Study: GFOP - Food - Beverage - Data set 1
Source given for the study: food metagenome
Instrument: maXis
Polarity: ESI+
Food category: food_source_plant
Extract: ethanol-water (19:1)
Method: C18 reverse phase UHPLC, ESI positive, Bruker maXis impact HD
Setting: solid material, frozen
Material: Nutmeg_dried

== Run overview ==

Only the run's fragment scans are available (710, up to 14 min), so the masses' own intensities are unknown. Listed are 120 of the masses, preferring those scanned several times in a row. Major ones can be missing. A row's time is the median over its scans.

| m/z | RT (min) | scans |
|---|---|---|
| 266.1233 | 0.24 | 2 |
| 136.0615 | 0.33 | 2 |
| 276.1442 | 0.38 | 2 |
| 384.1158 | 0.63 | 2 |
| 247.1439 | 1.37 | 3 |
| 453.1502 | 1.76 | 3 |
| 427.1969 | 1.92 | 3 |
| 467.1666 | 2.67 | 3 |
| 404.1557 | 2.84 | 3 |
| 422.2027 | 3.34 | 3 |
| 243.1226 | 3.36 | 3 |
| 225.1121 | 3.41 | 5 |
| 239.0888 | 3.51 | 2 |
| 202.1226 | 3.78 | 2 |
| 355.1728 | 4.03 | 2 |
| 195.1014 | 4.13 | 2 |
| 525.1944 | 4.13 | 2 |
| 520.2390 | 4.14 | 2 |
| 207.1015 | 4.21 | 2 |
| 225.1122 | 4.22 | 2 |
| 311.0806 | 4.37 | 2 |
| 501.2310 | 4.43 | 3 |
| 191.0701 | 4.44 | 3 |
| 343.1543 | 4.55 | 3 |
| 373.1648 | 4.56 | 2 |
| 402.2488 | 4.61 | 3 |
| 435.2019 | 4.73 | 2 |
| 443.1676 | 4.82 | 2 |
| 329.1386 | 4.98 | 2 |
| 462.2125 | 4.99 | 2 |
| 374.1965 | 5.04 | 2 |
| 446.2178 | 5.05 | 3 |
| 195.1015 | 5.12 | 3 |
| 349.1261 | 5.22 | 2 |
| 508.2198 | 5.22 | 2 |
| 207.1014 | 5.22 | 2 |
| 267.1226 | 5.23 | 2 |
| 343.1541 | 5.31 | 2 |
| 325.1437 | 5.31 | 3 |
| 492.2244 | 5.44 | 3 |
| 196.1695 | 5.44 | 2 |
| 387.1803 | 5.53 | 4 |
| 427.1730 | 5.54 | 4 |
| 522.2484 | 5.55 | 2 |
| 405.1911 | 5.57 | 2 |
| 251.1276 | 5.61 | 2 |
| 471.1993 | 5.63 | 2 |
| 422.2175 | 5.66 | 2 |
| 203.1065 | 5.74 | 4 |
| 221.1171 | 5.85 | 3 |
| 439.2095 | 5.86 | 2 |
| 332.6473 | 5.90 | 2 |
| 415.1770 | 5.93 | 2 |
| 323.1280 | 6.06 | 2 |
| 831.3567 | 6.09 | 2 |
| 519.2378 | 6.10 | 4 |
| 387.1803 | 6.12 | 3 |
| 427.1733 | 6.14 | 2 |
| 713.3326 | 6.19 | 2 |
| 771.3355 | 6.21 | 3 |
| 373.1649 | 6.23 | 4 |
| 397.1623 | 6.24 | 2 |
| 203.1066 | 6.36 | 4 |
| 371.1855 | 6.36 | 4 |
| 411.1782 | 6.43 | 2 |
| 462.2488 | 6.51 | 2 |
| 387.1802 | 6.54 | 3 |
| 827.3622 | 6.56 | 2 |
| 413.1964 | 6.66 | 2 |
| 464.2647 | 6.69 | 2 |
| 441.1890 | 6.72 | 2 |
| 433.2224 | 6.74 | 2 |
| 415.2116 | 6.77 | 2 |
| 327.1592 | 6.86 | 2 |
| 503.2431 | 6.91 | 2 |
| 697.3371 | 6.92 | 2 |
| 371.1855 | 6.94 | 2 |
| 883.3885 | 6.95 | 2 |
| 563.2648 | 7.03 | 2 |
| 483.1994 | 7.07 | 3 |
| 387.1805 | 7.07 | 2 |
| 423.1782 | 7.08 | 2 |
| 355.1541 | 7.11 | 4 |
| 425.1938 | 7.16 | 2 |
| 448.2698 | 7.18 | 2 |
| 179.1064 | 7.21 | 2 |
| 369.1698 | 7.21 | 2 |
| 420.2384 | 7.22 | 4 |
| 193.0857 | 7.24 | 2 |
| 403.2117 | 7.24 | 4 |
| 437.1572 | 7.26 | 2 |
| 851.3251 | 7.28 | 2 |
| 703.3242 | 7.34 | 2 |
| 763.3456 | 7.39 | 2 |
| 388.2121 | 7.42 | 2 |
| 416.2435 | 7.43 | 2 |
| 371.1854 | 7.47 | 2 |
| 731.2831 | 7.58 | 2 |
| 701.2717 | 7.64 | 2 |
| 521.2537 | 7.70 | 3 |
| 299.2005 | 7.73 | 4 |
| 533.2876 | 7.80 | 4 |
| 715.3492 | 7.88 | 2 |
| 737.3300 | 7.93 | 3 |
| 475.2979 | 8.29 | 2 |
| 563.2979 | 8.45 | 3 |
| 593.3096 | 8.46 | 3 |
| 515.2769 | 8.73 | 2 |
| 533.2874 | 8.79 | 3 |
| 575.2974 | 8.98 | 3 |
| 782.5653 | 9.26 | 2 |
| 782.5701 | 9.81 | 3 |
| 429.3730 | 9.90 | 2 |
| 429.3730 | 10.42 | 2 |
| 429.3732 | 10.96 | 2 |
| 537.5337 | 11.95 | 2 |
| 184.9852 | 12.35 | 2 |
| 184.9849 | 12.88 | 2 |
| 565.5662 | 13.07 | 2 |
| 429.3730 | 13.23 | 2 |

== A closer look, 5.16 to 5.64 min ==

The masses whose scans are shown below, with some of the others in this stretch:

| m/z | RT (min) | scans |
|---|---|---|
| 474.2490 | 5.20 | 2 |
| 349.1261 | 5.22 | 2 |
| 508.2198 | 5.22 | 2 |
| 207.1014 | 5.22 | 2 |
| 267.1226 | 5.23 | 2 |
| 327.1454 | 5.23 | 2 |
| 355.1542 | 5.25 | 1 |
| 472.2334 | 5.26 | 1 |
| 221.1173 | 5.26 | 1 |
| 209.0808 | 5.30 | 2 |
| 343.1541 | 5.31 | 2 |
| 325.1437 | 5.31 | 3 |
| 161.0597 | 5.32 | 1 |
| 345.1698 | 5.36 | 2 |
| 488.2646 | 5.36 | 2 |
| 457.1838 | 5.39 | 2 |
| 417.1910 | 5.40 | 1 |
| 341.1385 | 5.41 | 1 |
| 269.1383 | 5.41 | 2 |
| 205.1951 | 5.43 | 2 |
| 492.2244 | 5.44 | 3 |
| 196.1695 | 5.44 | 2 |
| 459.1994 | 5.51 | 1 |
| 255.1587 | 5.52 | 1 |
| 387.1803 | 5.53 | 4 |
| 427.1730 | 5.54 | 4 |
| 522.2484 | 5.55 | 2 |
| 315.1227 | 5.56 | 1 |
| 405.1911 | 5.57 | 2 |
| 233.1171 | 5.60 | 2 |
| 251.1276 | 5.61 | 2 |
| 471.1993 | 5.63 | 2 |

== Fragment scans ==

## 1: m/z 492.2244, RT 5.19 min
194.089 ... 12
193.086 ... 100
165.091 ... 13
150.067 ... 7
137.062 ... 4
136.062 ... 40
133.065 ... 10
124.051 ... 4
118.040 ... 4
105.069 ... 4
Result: Small ions: 165.091 C10H13O2+, 136.062 C5H6N5+. Possible markers: 136.062 (protonated adenine). No formula scored well. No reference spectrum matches.

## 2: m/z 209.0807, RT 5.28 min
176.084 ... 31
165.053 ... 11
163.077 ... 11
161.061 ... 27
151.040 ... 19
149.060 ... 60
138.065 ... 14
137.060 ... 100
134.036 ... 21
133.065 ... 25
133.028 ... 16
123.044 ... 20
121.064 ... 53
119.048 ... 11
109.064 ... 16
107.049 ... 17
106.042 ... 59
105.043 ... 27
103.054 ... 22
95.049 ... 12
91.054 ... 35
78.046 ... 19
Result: Composition C11H13O4+; not identified further.
Peak formulas, by exact mass: 78.046 = C6H6+•; 91.054 = C7H7+ (C4H6O4 lost); 95.049 = C6H7O+ (C5H6O3 lost); 103.054 = C8H7+ (C3H6O4 lost); 106.042 = C7H6O+•; 107.049 = C7H7O+ (C4H6O3 lost); 109.064 = C7H9O+ (C4H4O3 lost); 119.048 = C8H7O+ (C3H6O3 lost); 121.064 = C8H9O+ (C3H4O3 lost); 123.044 = C7H7O2+ (C4H6O2 lost); 133.028 = C8H5O2+ (C3H8O2 lost); 133.065 = C9H9O+ (C2H4O3 lost); 134.036 = C8H6O2+•; 137.060 = C8H9O2+ (C3H4O2 lost); 149.060 = C9H9O2+ (C2H4O2 lost); 151.040 = C8H7O3+ (C3H6O lost)

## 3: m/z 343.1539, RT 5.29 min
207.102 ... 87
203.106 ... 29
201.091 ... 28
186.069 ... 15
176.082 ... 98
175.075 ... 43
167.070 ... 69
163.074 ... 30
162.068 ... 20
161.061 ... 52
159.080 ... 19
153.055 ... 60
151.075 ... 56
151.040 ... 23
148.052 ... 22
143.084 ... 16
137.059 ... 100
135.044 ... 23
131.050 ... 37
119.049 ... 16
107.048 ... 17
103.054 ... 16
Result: Ion C20H23O5+, likely [M+H]+ of C20H22O5; structure open.
Peak formulas, by exact mass: 103.054 = C8H7+; 107.048 = C7H7O+; 119.049 = C8H7O+; 131.050 = C9H7O+; 135.044 = C8H7O2+; 137.059 = C8H9O2+; 148.052 = C9H8O2+•; 151.075 = C9H11O2+ (C11H12O3 lost); 153.055 = C8H9O3+ (C12H14O2 lost); 159.080 = C11H11O+ (C9H12O4 lost); 167.070 = C9H11O3+ (C11H12O2 lost); 175.075 = C11H11O2+ (C9H12O3 lost); 201.091 = C13H13O2+ (C7H10O3 lost); 203.106 = C13H15O2+ (C7H8O3 lost); 207.102 = C12H15O3+ (C8H8O2 lost)

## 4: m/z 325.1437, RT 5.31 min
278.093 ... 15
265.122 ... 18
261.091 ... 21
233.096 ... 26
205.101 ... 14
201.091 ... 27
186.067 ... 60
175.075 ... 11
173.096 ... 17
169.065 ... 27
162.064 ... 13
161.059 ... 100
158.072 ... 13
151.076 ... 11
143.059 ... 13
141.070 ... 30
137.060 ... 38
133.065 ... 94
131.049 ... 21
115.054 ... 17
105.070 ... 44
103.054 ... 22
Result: Elutes with scan 3, and together they fit one molecule, C20H22O5, as [M+H]+ there and [M+H-H2O]+ here. That would make the ion C20H21O4+.
Peak formulas, by exact mass: 103.054 = C8H7+; 105.070 = C8H9+; 115.054 = C9H7+; 131.049 = C9H7O+ (C11H14O3 lost); 133.065 = C9H9O+ (C11H12O3 lost); 137.060 = C8H9O2+ (C12H12O2 lost); 141.070 = C11H9+ (C9H12O4 lost); 151.076 = C9H11O2+ (C11H10O2 lost); 158.072 = C11H10O+•; 161.059 = C10H9O2+ (C10H12O2 lost); 169.065 = C12H9O+ (C8H12O3 lost); 173.096 = C12H13O+ (C8H8O3 lost); 175.075 = C11H11O2+ (C9H10O2 lost); 186.067 = C12H10O2+•; 201.091 = C13H13O2+ (C7H8O2 lost); 205.101 = C16H13+ (C4H8O4 lost); 233.096 = C17H13O+ (C3H8O3 lost); 261.091 = C18H13O2+; 265.122 = C18H17O2+ (C2H4O2 lost); 278.093 = C18H14O3+•

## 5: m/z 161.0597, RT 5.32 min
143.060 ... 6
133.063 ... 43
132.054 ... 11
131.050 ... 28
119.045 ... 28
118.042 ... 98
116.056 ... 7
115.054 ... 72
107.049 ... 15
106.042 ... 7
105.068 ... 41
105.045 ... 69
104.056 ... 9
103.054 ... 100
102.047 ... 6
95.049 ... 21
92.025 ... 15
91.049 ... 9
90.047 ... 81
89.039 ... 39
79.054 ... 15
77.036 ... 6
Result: Composition C10H9O2+; not identified further.
Peak formulas, by exact mass: 79.054 = C6H7+ (C4H2O2 lost); 89.039 = C7H5+ (C3H4O2 lost); 90.047 = C7H6+•; 92.025 = C6H4O+•; 95.049 = C6H7O+ (C4H2O lost); 103.054 = C8H7+ (C2H2O2 lost); 115.054 = C9H7+ (CH2O2 lost); 118.042 = C8H6O+•; 131.050 = C9H7O+ (CH2O lost)

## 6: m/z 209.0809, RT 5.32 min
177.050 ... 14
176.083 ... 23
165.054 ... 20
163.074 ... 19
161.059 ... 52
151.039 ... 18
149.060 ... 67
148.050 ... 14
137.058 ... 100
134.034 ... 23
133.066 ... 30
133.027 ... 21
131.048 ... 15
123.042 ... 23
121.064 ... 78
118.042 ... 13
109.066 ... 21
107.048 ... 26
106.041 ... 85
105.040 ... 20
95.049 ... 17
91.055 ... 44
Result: Composition C11H13O4+; not identified further.
Peak formulas, by exact mass: 91.055 = C7H7+ (C4H6O4 lost); 95.049 = C6H7O+ (C5H6O3 lost); 106.041 = C7H6O+•; 121.064 = C8H9O+ (C3H4O3 lost); 133.027 = C8H5O2+ (C3H8O2 lost); 149.060 = C9H9O2+ (C2H4O2 lost); 151.039 = C8H7O3+ (C3H6O lost); 161.059 = C10H9O2+ (CH4O2 lost); 165.054 = C9H9O3+ (C2H4O lost)

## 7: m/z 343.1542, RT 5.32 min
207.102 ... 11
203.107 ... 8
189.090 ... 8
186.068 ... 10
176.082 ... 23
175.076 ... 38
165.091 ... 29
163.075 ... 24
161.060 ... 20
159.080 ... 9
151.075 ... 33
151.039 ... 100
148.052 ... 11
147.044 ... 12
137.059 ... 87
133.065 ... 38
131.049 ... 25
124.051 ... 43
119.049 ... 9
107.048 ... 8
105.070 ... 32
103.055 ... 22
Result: Ion C20H23O5+, likely [M+H]+ of C20H22O5; structure open.
Peak formulas, by exact mass: 103.055 = C8H7+; 105.070 = C8H9+; 107.048 = C7H7O+; 119.049 = C8H7O+; 124.051 = C7H8O2+•; 131.049 = C9H7O+; 133.065 = C9H9O+; 137.059 = C8H9O2+; 147.044 = C9H7O2+ (C11H16O3 lost); 148.052 = C9H8O2+•; 151.039 = C8H7O3+ (C12H16O2 lost); 151.075 = C9H11O2+ (C11H12O3 lost); 159.080 = C11H11O+ (C9H12O4 lost); 161.060 = C10H9O2+ (C10H14O3 lost); 163.075 = C10H11O2+ (C10H12O3 lost); 165.091 = C10H13O2+ (C10H10O3 lost); 175.076 = C11H11O2+ (C9H12O3 lost); 176.082 = C11H12O2+•; 203.107 = C13H15O2+ (C7H8O3 lost); 207.102 = C12H15O3+ (C8H8O2 lost)

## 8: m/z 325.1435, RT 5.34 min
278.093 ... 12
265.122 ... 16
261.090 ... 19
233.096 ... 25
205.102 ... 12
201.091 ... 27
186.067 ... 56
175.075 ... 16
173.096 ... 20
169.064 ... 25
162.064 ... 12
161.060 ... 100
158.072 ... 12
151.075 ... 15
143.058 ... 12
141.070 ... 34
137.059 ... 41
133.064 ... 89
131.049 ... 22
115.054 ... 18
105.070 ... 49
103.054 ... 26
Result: Comes out with scan 3, and together they fit one molecule, C20H22O5, as [M+H]+ there and [M+H-H2O]+ here. The ion is then C20H21O4+.
Peak formulas, by exact mass: 103.054 = C8H7+; 105.070 = C8H9+; 115.054 = C9H7+; 131.049 = C9H7O+ (C11H14O3 lost); 133.064 = C9H9O+ (C11H12O3 lost); 137.059 = C8H9O2+ (C12H12O2 lost); 141.070 = C11H9+ (C9H12O4 lost); 151.075 = C9H11O2+ (C11H10O2 lost); 158.072 = C11H10O+•; 161.060 = C10H9O2+ (C10H12O2 lost); 169.064 = C12H9O+ (C8H12O3 lost); 173.096 = C12H13O+ (C8H8O3 lost); 175.075 = C11H11O2+ (C9H10O2 lost); 186.067 = C12H10O2+•; 201.091 = C13H13O2+ (C7H8O2 lost); 205.102 = C16H13+ (C4H8O4 lost); 233.096 = C17H13O+ (C3H8O3 lost); 261.090 = C18H13O2+; 265.122 = C18H17O2+ (C2H4O2 lost); 278.093 = C18H14O3+•

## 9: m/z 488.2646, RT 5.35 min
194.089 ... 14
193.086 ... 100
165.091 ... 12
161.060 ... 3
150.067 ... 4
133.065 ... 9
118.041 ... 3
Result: Ion C27H38NO7+, likely [M+NH4]+ of C27H34O7; structure open. Likely class: Benzene and substituted derivatives.
Structure candidates for C27H34O7 [M+NH4]+, most likely first: C=CCc1cc(OC)c(OC(C)C(OC(=O)C(C)=CC)c2ccc(OC)c(OC)c2)c(OC)c1 (in silico): 0.15; something else: 0.85
Peak formulas, by exact mass: 133.065 = C9H9O+; 165.091 = C10H13O2+; 193.086 = C11H13O3+

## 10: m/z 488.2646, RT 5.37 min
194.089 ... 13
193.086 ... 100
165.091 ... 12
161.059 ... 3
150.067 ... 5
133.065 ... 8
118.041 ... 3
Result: Ion C27H38NO7+, likely [M+NH4]+ of C27H34O7; structure open.
Structure candidates for C27H34O7 [M+NH4]+, most likely first: C=CCc1cc(OC)c(OC(C)C(OC(=O)C(C)=CC)c2ccc(OC)c(OC)c2)c(OC)c1 (in silico): 0.15; something else: 0.85
Peak formulas, by exact mass: 133.065 = C9H9O+; 165.091 = C10H13O2+; 193.086 = C11H13O3+

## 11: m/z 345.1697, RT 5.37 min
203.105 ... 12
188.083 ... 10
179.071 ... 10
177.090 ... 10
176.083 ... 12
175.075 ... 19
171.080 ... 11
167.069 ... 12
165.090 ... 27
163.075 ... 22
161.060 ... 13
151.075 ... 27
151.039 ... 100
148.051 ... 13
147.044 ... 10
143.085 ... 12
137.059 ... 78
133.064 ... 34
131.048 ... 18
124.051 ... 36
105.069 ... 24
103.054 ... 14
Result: Composition C20H25O5+; not identified further.
Peak formulas, by exact mass: 103.054 = C8H7+; 105.069 = C8H9+; 124.051 = C7H8O2+•; 131.048 = C9H7O+; 133.064 = C9H9O+; 137.059 = C8H9O2+; 143.085 = C11H11+; 147.044 = C9H7O2+ (C11H18O3 lost); 148.051 = C9H8O2+•; 151.039 = C8H7O3+ (C12H18O2 lost); 151.075 = C9H11O2+ (C11H14O3 lost); 161.060 = C10H9O2+ (C10H16O3 lost); 163.075 = C10H11O2+ (C10H14O3 lost); 165.090 = C10H13O2+ (C10H12O3 lost); 167.069 = C9H11O3+ (C11H14O2 lost); 171.080 = C12H11O+ (C8H14O4 lost); 175.075 = C11H11O2+ (C9H14O3 lost); 176.083 = C11H12O2+•; 177.090 = C11H13O2+ (C9H12O3 lost)

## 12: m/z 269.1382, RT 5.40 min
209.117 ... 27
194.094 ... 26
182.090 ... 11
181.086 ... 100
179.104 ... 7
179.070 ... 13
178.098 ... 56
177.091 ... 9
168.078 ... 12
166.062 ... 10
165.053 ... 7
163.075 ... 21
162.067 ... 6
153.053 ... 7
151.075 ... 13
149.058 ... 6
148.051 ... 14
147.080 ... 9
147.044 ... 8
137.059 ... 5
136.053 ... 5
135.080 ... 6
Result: Tentatively 3-(3,4,5-trimethoxyphenyl)propyl acetate, COc1cc(CCCOC(C)=O)cc(OC)c1OC (C14H20O5, [M+H]+).
Structure candidates for C14H20O5 [M+H]+, most likely first: 3-(3,4,5-trimethoxyphenyl)propyl acetate, COc1cc(CCCOC(C)=O)cc(OC)c1OC: 0.61; CCC(OC(C)=O)c1cc(OC)c(OC)c(OC)c1: 0.03; something else: 0.36
Peak formulas, by exact mass: 135.080 = C9H11O+ (C5H10O4 lost); 137.059 = C8H9O2+ (C6H12O3 lost); 147.044 = C9H7O2+; 147.080 = C10H11O+ (C4H10O4 lost); 148.051 = C9H8O2+•; 151.075 = C9H11O2+ (C5H10O3 lost); 163.075 = C10H11O2+ (C4H10O3 lost); 168.078 = C9H12O3+•; 177.091 = C11H13O2+ (C3H8O3 lost); 178.098 = C11H14O2+•; 179.070 = C10H11O3+ (C4H10O2 lost); 181.086 = C10H13O3+ (C4H8O2 lost); 194.094 = C11H14O3+•; 209.117 = C12H17O3+ (C2H4O2 lost)

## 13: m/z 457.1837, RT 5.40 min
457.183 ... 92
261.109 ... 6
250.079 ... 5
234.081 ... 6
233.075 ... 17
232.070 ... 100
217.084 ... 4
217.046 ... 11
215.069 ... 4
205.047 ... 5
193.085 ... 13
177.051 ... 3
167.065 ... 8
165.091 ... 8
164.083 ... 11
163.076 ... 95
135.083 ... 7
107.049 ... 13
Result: Ion C23H30NaO8+, likely [M+Na]+ of C23H30O8; structure open.
Structure candidates for C23H30O8 [M+Na]+, most likely first: Myristicanol A, COc1cc(C(O)C(C)Oc2c(OC)cc(C=CCO)cc2OC)cc(OC)c1OC: 0.11; COc1cc(C(OC)C(C)Oc2c(OC)cc(C=CCO)cc2OC)cc(OC)c1O (in silico): 0.04; something else: 0.85
Peak formulas, by exact mass: 107.049 = C7H7O+; 163.076 = C10H11O2+; 164.083 = C10H12O2+•; 165.091 = C10H13O2+; 193.085 = C11H13O3+; 205.047 = C9H10NaO4+; 217.046 = C10H10NaO4+; 232.070 = C11H13NaO4+•; 261.109 = C13H18NaO4+ (C10H12O4 lost); 457.183 = C23H30NaO8+ (precursor)

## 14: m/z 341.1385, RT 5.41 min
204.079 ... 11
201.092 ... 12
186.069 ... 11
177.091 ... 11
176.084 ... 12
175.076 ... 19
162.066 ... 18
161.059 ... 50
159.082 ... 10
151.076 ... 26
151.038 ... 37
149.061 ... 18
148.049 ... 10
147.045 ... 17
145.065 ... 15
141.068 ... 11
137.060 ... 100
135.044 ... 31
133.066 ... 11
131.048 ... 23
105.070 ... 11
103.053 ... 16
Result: Composition C20H21O5+; not identified further.
Peak formulas, by exact mass: 105.070 = C8H9+; 131.048 = C9H7O+; 133.066 = C9H9O+; 135.044 = C8H7O2+; 137.060 = C8H9O2+; 145.065 = C10H9O+ (C10H12O4 lost); 147.045 = C9H7O2+ (C11H14O3 lost); 151.038 = C8H7O3+ (C12H14O2 lost); 151.076 = C9H11O2+ (C11H10O3 lost); 161.059 = C10H9O2+ (C10H12O3 lost); 162.066 = C10H10O2+•; 175.076 = C11H11O2+ (C9H10O3 lost); 177.091 = C11H13O2+ (C9H8O3 lost); 201.092 = C13H13O2+ (C7H8O3 lost)

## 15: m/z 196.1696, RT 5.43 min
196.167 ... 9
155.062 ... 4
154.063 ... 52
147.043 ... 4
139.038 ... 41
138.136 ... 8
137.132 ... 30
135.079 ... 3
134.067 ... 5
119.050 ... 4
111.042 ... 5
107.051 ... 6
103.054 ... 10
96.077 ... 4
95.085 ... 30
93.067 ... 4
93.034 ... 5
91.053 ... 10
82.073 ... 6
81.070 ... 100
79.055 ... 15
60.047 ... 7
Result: Composition C12H22NO+; not identified further.
Peak formulas, by exact mass: 79.055 = C6H7+ (C6H15NO lost); 81.070 = C6H9+ (C6H13NO lost); 93.034 = C6H5O+; 95.085 = C7H11+ (C5H11NO lost); 103.054 = C8H7+; 137.132 = C10H17+ (C2H5NO lost)

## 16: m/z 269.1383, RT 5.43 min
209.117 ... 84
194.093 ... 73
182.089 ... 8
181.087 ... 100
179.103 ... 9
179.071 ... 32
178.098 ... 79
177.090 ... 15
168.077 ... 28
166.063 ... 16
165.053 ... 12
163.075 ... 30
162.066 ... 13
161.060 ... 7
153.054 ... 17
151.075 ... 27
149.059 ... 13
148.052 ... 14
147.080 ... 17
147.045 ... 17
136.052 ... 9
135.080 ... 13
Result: Tentatively 3-(3,4,5-trimethoxyphenyl)propyl acetate, COc1cc(CCCOC(C)=O)cc(OC)c1OC (C14H20O5, [M+H]+).
Structure candidates for C14H20O5 [M+H]+, most likely first: 3-(3,4,5-trimethoxyphenyl)propyl acetate, COc1cc(CCCOC(C)=O)cc(OC)c1OC: 0.60; CCC(OC(C)=O)c1cc(OC)c(OC)c(OC)c1: 0.03; something else: 0.37
Peak formulas, by exact mass: 135.080 = C9H11O+ (C5H10O4 lost); 147.045 = C9H7O2+; 147.080 = C10H11O+ (C4H10O4 lost); 148.052 = C9H8O2+•; 149.059 = C9H9O2+ (C5H12O3 lost); 151.075 = C9H11O2+ (C5H10O3 lost); 153.054 = C8H9O3+ (C6H12O2 lost); 163.075 = C10H11O2+ (C4H10O3 lost); 166.063 = C9H10O3+•; 168.077 = C9H12O3+•; 178.098 = C11H14O2+•; 179.071 = C10H11O3+ (C4H10O2 lost); 181.087 = C10H13O3+ (C4H8O2 lost); 194.093 = C11H14O3+•; 209.117 = C12H17O3+ (C2H4O2 lost)

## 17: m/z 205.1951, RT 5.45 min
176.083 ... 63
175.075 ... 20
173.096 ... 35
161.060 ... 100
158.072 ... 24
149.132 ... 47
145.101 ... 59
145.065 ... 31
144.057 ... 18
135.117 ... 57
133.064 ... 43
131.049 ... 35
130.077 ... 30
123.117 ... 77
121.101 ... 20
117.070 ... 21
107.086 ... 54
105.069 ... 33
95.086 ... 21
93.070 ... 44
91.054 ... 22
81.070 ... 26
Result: Composition C15H25+; not identified further. Much of the strong signal is not assigned to this ion.

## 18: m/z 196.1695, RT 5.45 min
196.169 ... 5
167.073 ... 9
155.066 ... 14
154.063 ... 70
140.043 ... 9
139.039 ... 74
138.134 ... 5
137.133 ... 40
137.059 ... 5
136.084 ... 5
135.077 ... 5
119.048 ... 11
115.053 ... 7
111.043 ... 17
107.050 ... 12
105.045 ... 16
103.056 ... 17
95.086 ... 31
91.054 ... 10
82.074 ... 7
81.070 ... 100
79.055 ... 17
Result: Composition C12H22NO+; not identified further.

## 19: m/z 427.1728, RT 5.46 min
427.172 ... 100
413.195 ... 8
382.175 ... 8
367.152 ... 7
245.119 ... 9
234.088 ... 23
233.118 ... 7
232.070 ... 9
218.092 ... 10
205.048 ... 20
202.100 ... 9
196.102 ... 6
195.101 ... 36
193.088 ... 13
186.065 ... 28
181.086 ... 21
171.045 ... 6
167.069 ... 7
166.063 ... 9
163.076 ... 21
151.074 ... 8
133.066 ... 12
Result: Best ion formula, uncertain: C22H28NaO7+.
Structure candidates for C22H28O7 [M+Na]+, most likely first: dihydroclusin, COc1cc(CC(CO)C(CO)Cc2ccc3c(c2)OCO3)cc(OC)c1OC: 0.08; CC=Cc1ccc(OC(CO)C(O)c2cc(OC)c(OC)c(OC)c2)c(OC)c1 (in silico): 0.03; something else: 0.89
Peak formulas, by exact mass: 151.074 = C7H12NaO2+; 166.063 = C9H10O3+•; 167.069 = C9H11O3+; 181.086 = C10H13O3+; 186.065 = C10H11NaO2+•; 195.101 = C11H15O3+; 218.092 = C11H15NaO3+•; 232.070 = C11H13NaO4+•; 233.118 = C14H17O3+ (C8H11NaO4 lost); 234.088 = C13H14O4+•; 367.152 = C20H24NaO5+ (C2H4O2 lost); 382.175 = C21H27NaO5+•; 427.172 = C22H28NaO7+ (precursor)

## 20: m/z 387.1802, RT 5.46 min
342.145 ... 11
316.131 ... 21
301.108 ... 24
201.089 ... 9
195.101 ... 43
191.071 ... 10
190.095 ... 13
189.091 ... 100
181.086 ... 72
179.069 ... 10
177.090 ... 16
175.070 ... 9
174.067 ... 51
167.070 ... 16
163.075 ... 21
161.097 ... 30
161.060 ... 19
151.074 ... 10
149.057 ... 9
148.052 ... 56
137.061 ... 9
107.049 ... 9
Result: Ion C22H27O6+, likely [M+H]+ of C22H26O6; structure open.
Peak formulas, by exact mass: 107.049 = C7H7O+; 137.061 = C8H9O2+; 148.052 = C9H8O2+•; 161.060 = C10H9O2+; 163.075 = C10H11O2+; 167.070 = C9H11O3+; 174.067 = C11H10O2+•; 177.090 = C11H13O2+; 179.069 = C10H11O3+; 181.086 = C10H13O3+; 189.091 = C12H13O2+ (C10H14O4 lost); 191.071 = C11H11O3+ (C11H16O3 lost); 195.101 = C11H15O3+ (C11H12O3 lost); 301.108 = C17H17O5+ (C5H10O lost); 316.131 = C18H20O5+•; 342.145 = C20H22O5+•

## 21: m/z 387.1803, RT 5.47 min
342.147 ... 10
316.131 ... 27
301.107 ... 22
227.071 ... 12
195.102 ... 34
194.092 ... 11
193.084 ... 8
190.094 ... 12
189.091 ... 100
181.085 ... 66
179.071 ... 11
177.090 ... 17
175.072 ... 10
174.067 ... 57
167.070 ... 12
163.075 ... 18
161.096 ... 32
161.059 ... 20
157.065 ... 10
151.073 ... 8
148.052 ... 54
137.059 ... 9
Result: Ion C22H27O6+, likely [M+H]+ of C22H26O6; structure open.
Peak formulas, by exact mass: 137.059 = C8H9O2+; 148.052 = C9H8O2+•; 157.065 = C11H9O+; 161.059 = C10H9O2+; 161.096 = C11H13O+; 163.075 = C10H11O2+; 167.070 = C9H11O3+; 174.067 = C11H10O2+•; 179.071 = C10H11O3+; 181.085 = C10H13O3+; 189.091 = C12H13O2+ (C10H14O4 lost); 195.102 = C11H15O3+ (C11H12O3 lost); 227.071 = C14H11O3+ (C8H16O3 lost); 301.107 = C17H17O5+ (C5H10O lost); 316.131 = C18H20O5+•

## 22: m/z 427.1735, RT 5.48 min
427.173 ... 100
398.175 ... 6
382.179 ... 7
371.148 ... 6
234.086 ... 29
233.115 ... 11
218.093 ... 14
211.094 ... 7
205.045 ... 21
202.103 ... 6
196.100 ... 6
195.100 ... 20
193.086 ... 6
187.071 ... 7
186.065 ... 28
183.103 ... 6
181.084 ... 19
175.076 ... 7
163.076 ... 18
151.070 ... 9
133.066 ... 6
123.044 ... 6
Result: Best ion formula, uncertain: C22H28NaO7+.
Structure candidates for C22H28O7 [M+Na]+, most likely first: dihydroclusin, COc1cc(CC(CO)C(CO)Cc2ccc3c(c2)OCO3)cc(OC)c1OC: 0.08; CC=Cc1ccc(OC(CO)C(O)c2cc(OC)c(OC)c(OC)c2)c(OC)c1 (in silico): 0.03; something else: 0.89
Peak formulas, by exact mass: 123.044 = C7H7O2+; 163.076 = C10H11O2+; 175.076 = C11H11O2+; 181.084 = C8H14NaO3+; 186.065 = C10H11NaO2+•; 193.086 = C11H13O3+; 195.100 = C9H16NaO3+; 211.094 = C9H16NaO4+; 218.093 = C13H14O3+•; 233.115 = C12H18NaO3+ (C10H10O4 lost); 234.086 = C11H15NaO4+•; 371.148 = C21H23O6+; 427.173 = C22H28NaO7+ (precursor)

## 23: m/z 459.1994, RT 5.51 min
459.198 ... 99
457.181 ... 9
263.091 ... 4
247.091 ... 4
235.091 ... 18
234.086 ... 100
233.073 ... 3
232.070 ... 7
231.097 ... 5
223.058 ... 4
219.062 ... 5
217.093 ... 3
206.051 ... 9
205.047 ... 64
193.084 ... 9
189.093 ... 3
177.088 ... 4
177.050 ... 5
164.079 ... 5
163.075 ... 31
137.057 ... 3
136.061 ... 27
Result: Best ion formula, uncertain: C23H32NaO8+.
Peak formulas, by exact mass: 163.075 = C10H11O2+; 193.084 = C9H14NaO3+; 205.047 = C9H10NaO4+; 219.062 = C10H12NaO4+; 234.086 = C11H15NaO4+•; 263.091 = C14H15O5+ (C9H17NaO3 lost); 459.198 = C23H32NaO8+ (precursor)

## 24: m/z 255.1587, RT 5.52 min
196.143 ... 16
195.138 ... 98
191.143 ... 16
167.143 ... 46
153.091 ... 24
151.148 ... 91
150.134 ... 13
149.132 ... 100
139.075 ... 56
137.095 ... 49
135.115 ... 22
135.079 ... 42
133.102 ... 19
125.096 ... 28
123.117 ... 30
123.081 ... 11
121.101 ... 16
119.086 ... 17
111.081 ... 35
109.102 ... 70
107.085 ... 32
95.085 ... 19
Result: Composition C14H23O4+; not identified further.
Peak formulas, by exact mass: 95.085 = C7H11+ (C7H12O4 lost); 107.085 = C8H11+ (C6H12O4 lost); 109.102 = C8H13+ (C6H10O4 lost); 111.081 = C7H11O+ (C7H12O3 lost); 119.086 = C9H11+ (C5H12O4 lost); 121.101 = C9H13+ (C5H10O4 lost); 123.117 = C9H15+ (C5H8O4 lost); 125.096 = C8H13O+ (C6H10O3 lost); 133.102 = C10H13+ (C4H10O4 lost); 137.095 = C9H13O+ (C5H10O3 lost); 139.075 = C8H11O2+ (C6H12O2 lost); 149.132 = C11H17+ (C3H6O4 lost); 151.148 = C11H19+ (C3H4O4 lost); 153.091 = C9H13O2+ (C5H10O2 lost); 167.143 = C11H19O+ (C3H4O3 lost); 191.143 = C13H19O+ (CH2O2 + H2O lost); 195.138 = C12H19O2+ (C2H4O2 lost)

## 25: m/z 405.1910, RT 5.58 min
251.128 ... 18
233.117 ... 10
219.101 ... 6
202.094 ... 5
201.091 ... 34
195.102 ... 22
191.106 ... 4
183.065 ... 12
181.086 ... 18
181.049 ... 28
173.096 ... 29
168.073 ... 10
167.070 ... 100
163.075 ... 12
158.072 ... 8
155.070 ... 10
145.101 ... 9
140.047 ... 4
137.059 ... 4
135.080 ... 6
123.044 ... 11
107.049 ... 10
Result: Fragransin B2, C22H28O7, [M+H]+, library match (level 2). SMILES O(C)c1cc(C2OC(c3cc(OC)c(O)c(OC)c3)C(C)C2C)cc(OC)c1O. Belongs to Lignans, neolignans and related compounds / Furanoid lignans.
Peak formulas, by exact mass: 107.049 = C7H7O+; 123.044 = C7H7O2+; 135.080 = C9H11O+; 137.059 = C8H9O2+; 145.101 = C11H13+; 155.070 = C8H11O3+; 163.075 = C10H11O2+; 167.070 = C9H11O3+; 173.096 = C12H13O+; 181.049 = C9H9O4+; 181.086 = C10H13O3+; 183.065 = C9H11O4+; 195.102 = C11H15O3+; 201.091 = C13H13O2+; 219.101 = C13H15O3+ (C9H14O4 lost); 233.117 = C14H17O3+ (C8H12O4 lost); 251.128 = C14H19O4+ (C8H10O3 lost)

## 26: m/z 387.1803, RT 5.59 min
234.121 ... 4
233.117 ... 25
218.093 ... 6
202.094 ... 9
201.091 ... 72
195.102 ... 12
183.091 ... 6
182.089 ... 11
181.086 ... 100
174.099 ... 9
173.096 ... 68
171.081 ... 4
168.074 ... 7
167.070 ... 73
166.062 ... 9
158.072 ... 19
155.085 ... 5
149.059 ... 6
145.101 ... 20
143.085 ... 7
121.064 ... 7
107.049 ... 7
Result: Elutes with scan 25, and the two masses fit one molecule, C22H28O7, as [M+H]+ there and [M+H-H2O]+ here. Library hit: Fragransin B2; C22H28O7; [M+H-H2O]+; C1(C)C(c2cc(OC)c(O)c(OC)c2)OC(c2cc(OC)c(O)c(OC)c2)C1C. (Furanoid lignans).
Peak formulas, by exact mass: 107.049 = C7H7O+; 121.064 = C8H9O+; 143.085 = C11H11+; 145.101 = C11H13+; 149.059 = C9H9O2+; 155.085 = C12H11+; 158.072 = C11H10O+•; 167.070 = C9H11O3+; 171.081 = C12H11O+; 173.096 = C12H13O+; 181.086 = C10H13O3+; 195.102 = C11H15O3+ (C11H12O3 lost); 201.091 = C13H13O2+ (C9H14O4 lost); 233.117 = C14H17O3+ (C8H10O3 lost)

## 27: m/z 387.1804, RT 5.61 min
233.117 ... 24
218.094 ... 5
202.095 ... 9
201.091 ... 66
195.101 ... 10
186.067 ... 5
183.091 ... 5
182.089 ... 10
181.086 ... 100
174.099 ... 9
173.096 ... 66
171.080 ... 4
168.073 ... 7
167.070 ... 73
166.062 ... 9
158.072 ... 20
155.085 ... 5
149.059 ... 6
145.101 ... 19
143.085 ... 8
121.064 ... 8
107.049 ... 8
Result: Appears at about the same time as scan 25, and together they fit one molecule, C22H28O7, as [M+H]+ there and [M+H-H2O]+ here. [M+H-H2O]+, C22H28O7, COc1cc(C2OC(c3cc(OC)c(O)c(OC)c3)C(C)C2C)cc(OC)c1O, Fragransin B2 [level 2]. (Lignans, neolignans and related compounds > Furanoid lignans).
Peak formulas, by exact mass: 107.049 = C7H7O+; 121.064 = C8H9O+; 143.085 = C11H11+; 145.101 = C11H13+; 149.059 = C9H9O2+; 155.085 = C12H11+; 158.072 = C11H10O+•; 167.070 = C9H11O3+; 171.080 = C12H11O+; 173.096 = C12H13O+; 181.086 = C10H13O3+; 195.101 = C11H15O3+ (C11H12O3 lost); 201.091 = C13H13O2+ (C9H14O4 lost); 233.117 = C14H17O3+ (C8H10O3 lost)

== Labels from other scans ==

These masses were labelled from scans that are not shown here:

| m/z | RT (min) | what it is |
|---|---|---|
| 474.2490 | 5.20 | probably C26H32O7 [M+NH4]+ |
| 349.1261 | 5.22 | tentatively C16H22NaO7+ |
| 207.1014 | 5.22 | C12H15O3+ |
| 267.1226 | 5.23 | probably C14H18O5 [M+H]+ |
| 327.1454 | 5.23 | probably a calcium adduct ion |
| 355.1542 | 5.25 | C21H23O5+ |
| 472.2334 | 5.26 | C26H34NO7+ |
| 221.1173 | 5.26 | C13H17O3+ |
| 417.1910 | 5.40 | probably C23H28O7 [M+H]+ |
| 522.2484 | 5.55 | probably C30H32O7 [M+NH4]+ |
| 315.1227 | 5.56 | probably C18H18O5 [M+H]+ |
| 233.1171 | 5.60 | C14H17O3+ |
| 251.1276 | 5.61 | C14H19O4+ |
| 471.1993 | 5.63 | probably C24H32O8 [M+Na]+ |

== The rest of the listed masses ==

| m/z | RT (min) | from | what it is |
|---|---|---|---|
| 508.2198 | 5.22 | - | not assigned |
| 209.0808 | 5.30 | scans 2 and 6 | C11H13O4+ |
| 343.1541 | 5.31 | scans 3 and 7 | probably C20H22O5 [M+H]+ |
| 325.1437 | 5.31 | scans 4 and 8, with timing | probably [M+H-H2O]+ of the molecule that gives 343.1541 (C20H22O5) |
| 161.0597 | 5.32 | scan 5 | C10H9O2+ |
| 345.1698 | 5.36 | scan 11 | C20H25O5+ |
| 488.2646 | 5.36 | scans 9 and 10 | probably C27H34O7 [M+NH4]+ |
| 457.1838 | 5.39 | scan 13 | probably C23H30O8 [M+Na]+ |
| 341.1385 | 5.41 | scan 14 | C20H21O5+ |
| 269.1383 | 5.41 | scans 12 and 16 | tentatively 3-(3,4,5-trimethoxyphenyl)propyl acetate, C14H20O5 [M+H]+ |
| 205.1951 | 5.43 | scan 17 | probably C15H25+ (the spectrum may be mixed) |
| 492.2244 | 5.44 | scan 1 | not assigned |
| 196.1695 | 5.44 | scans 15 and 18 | C12H22NO+ |
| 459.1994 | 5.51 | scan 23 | tentatively C23H32NaO8+ |
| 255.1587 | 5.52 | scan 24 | C14H23O4+ |
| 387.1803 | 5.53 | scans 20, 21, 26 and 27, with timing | probably [M+H-H2O]+ of the molecule that gives 405.1911 (putatively Fragransin B2) |
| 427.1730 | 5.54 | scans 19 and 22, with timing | probably [M+Na]+ of the molecule that gives 405.1911 (putatively Fragransin B2) |
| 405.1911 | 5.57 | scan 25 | putatively Fragransin B2, C22H28O7 [M+H]+ |

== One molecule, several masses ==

- At 5.31 min, 2 masses probably come from one molecule, C20H22O5: 343.1541 [M+H]+ and 325.1437 [M+H-H2O]+.
- At 5.57 min, 3 masses probably come from one molecule, putatively Fragransin B2 (C22H28O7): 405.1911 [M+H]+, 427.1730 [M+Na]+ and 387.1803 [M+H-H2O]+.